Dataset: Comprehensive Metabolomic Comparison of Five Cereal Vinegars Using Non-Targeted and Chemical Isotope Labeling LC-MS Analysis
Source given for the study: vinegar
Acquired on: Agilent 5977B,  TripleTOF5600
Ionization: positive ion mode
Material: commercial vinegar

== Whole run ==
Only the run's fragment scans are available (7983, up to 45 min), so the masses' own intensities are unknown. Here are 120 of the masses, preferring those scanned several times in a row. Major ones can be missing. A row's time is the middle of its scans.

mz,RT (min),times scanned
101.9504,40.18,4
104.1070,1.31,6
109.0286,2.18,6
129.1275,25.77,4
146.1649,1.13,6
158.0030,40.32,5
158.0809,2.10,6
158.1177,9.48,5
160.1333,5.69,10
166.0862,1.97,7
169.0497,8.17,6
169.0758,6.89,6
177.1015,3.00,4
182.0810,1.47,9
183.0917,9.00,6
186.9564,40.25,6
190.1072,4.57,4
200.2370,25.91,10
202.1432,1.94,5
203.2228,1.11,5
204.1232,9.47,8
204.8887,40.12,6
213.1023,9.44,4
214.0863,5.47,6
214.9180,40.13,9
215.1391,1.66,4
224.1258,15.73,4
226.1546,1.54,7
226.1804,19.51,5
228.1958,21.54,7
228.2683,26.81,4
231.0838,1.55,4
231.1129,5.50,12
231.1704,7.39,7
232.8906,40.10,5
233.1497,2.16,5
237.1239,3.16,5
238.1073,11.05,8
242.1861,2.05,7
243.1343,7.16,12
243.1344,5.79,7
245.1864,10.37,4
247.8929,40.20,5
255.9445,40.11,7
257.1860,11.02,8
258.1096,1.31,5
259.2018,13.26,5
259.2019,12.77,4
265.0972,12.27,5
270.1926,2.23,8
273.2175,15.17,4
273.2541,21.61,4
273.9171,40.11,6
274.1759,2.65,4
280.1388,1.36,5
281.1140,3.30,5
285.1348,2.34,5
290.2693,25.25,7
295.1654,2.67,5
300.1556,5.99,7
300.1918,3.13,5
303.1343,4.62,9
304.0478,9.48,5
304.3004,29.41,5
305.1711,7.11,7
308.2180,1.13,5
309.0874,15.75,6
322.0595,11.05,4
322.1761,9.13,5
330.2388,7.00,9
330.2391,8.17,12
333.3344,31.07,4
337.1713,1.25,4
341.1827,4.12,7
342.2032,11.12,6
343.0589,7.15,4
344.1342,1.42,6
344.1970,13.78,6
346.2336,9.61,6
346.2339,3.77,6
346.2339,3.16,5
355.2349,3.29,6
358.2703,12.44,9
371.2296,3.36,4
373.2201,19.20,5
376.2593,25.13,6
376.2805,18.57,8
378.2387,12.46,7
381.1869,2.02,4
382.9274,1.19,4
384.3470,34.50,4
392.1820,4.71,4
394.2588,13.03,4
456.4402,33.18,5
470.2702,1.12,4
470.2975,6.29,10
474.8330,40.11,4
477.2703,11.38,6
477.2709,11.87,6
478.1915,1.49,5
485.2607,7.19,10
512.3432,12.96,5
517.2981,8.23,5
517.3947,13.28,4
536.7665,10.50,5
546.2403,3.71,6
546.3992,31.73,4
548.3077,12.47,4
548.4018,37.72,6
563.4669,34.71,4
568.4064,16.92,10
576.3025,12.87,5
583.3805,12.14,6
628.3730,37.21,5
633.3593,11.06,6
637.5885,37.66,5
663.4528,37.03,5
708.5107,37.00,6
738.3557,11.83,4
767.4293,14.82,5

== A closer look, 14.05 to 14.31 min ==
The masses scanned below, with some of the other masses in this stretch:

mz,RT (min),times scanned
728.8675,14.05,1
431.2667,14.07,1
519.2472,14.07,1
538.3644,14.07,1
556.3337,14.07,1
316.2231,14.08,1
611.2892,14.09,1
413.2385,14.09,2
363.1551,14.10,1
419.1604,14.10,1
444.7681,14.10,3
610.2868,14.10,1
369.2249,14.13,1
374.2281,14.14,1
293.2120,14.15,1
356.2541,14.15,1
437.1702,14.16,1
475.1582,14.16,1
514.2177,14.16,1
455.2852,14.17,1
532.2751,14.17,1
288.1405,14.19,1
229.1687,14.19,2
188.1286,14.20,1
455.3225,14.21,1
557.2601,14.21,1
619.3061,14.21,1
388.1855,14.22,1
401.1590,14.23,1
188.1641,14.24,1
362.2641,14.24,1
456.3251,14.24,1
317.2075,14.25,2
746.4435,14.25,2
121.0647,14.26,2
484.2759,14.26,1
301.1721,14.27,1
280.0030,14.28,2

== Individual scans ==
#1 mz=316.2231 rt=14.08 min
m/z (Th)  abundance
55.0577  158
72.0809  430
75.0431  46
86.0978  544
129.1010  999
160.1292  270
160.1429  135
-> Ion formula probably C15H30N3O4+. This spectrum alone may not be enough to confirm it.

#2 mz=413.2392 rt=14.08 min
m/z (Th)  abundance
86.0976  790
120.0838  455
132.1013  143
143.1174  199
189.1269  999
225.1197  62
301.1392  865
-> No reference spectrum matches. Candidate ion formulas, none certain: C19H33N4O6+, score 0.13. By mass alone: 86.0976 C5H12N+.

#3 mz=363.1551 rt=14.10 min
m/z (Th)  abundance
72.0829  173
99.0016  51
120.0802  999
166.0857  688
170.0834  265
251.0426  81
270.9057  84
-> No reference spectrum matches. Candidate ion formulas, none certain: C18H23N2O6+, score 0.35.

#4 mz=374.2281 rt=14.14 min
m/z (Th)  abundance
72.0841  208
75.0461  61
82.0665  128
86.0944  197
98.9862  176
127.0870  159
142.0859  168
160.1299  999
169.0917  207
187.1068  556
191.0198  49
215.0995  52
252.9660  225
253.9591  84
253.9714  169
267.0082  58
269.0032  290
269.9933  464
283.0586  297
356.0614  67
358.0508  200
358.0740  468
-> Ion formula probably C17H32N3O6+. Much of the strong signal is not assigned to this ion.

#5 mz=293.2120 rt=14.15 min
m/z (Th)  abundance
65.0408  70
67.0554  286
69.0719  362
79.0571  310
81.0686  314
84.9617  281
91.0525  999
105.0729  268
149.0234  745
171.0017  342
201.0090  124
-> Ion formula probably C18H29O3+.

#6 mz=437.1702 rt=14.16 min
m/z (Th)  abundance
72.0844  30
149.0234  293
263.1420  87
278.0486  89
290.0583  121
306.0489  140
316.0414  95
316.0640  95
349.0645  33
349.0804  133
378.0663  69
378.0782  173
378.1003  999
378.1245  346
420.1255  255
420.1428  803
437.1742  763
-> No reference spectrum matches. Candidate ion formulas, none certain: C24H25N2O6+, score 0.85. If C24H25N2O6+: fragment formulas: 420.1428 C24H22NO6+, 378.1003 C21H16NO6+, 349.0804 C19H13N2O5+, 263.1420 C19H19O+, 149.0234 C8H5O3+. Mass differences fit NH3 to 420.1428.

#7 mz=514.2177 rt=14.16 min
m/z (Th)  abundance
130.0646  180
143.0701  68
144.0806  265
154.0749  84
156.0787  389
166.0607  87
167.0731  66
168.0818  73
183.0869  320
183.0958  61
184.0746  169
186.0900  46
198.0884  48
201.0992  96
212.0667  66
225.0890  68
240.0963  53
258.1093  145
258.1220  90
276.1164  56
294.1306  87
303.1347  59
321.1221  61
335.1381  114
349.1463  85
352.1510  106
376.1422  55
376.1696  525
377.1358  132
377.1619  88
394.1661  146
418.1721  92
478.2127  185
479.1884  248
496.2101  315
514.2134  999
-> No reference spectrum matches. Candidate ion formulas, none certain: C26H32N3O8+, score 0.47. Mass differences fit H2O to 496.2101. By mass alone: 144.0806 C10H10N+.

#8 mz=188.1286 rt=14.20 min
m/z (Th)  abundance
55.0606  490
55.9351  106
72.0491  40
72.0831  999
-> Ion formula probably C9H18NO3+. Much of the strong signal is not assigned to this ion.

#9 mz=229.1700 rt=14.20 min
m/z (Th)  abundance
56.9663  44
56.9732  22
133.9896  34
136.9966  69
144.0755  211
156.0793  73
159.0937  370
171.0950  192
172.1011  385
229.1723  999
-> Likely formula C15H20N2 ([M+H]+, ion C15H21N2+).

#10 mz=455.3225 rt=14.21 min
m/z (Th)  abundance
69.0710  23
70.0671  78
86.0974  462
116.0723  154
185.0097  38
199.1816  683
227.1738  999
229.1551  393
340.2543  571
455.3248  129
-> Composition C23H43N4O5+; not identified further. This scan alone may not settle the call.

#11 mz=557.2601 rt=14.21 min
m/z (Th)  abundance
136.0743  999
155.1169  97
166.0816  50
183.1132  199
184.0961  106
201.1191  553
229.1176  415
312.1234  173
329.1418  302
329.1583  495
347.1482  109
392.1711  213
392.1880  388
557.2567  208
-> Likely formula C28H36N4O8 ([M+H]+, ion C28H37N4O8+). This scan alone may not settle the call. (p = 0.93).
Possible structures for C28H36N4O8 [M+H]+ (probability): 0.21 CC(C)C(N)C(=O)NC(CCC(=O)O)C(=O)NC(Cc1ccc(O)cc1)C(=O)NC(Cc1ccccc1)C(=O)O; 0.79 not listed
Fragment ions: 557.2567 C28H37N4O8+ (precursor); 392.1880 C24H26NO4+; 392.1711 C20H26NO7+; 329.1418 C22H19NO2+•; 312.1234 C18H18NO4+; 229.1176 C10H17N2O4+; 183.1132 C9H15N2O2+; 166.0816 C4H12N3O4+

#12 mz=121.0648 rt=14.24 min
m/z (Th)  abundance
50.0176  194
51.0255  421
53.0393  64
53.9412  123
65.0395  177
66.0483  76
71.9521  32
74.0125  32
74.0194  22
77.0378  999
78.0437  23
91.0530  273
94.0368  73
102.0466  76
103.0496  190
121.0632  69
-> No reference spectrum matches. No formula scored well. By mass alone: 65.0395 C5H5+, 53.0393 C4H5+.

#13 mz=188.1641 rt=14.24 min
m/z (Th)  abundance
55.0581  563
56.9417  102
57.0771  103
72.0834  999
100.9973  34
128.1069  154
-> Likely formula C10H21NO2 ([M+H]+, ion C10H22NO2+). Much of the strong signal is not assigned to this ion.

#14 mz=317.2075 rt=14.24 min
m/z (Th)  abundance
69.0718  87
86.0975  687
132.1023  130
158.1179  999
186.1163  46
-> Likely formula C15H28N2O5 ([M+H]+, ion C15H29N2O5+). (p = 0.99).
Fragment ions: 158.1179 C8H16NO2+; 132.1023 C6H14NO2+; 86.0975 C5H12N+

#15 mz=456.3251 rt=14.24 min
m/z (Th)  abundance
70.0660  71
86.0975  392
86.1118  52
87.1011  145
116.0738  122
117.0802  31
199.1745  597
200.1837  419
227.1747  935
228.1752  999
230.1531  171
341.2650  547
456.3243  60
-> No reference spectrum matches. No formula scored well. By mass alone: 86.0975 C5H12N+, 70.0660 C4H8N+.

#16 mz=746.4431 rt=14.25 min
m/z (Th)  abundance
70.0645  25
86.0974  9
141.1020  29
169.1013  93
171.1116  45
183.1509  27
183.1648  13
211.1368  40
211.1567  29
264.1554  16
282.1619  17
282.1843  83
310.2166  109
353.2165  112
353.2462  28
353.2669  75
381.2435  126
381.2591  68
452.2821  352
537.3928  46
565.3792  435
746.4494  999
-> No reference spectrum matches. No formula scored well. By mass alone: 169.1013 C13H13+, 70.0645 C4H8N+.

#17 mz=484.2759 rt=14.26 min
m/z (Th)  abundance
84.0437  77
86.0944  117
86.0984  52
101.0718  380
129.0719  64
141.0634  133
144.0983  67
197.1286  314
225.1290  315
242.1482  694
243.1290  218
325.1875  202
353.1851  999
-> Ion formula probably C22H38N5O7+. (p = 0.82).
Fragment ions: 325.1875 C15H25N4O4+; 243.1290 C6H19N4O6+; 242.1482 C6H20N5O5+; 225.1290 C16H17O+; 197.1286 C10H17N2O2+; 101.0718 C4H9N2O+; 84.0437 C4H6NO+

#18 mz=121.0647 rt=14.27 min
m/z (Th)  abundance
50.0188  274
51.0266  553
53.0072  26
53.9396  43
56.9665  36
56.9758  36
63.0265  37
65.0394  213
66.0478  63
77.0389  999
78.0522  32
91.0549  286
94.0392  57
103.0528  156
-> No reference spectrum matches. No formula scored well. Mass differences fit CH2O to 91.0549. By mass alone: 91.0549 C7H7+, 77.0389 C6H5+, 65.0394 C5H5+.

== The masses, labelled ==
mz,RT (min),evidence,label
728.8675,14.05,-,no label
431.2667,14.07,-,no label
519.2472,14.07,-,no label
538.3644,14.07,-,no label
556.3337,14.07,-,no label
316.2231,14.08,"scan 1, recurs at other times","tentatively C15H30N3O4+ (perhaps background, or a peak's tail)"
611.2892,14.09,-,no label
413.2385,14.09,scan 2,no label
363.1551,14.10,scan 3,no label
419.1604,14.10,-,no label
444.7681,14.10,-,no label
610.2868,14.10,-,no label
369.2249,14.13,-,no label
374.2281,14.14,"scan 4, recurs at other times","tentatively C17H32N3O6+ (the spectrum may be mixed) (perhaps background, or a peak's tail)"
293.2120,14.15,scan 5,tentatively C18H29O3+
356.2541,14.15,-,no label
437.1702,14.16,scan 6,no label
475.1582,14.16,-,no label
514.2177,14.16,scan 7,no label
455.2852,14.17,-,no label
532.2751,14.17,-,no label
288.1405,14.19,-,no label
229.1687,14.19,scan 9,probably C15H20N2 [M+H]+
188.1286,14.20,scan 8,tentatively C9H18NO3+ (the spectrum may be mixed)
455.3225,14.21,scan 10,probably C23H43N4O5+
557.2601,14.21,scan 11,probably C28H36N4O8 [M+H]+
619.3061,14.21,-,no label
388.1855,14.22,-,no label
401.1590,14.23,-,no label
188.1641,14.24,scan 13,probably C10H21NO2 [M+H]+ (the spectrum may be mixed)
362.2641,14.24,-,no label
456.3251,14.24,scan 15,no label
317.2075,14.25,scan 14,probably C15H28N2O5 [M+H]+
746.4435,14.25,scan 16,no label
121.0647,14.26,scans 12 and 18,no label
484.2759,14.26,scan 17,tentatively C22H38N5O7+
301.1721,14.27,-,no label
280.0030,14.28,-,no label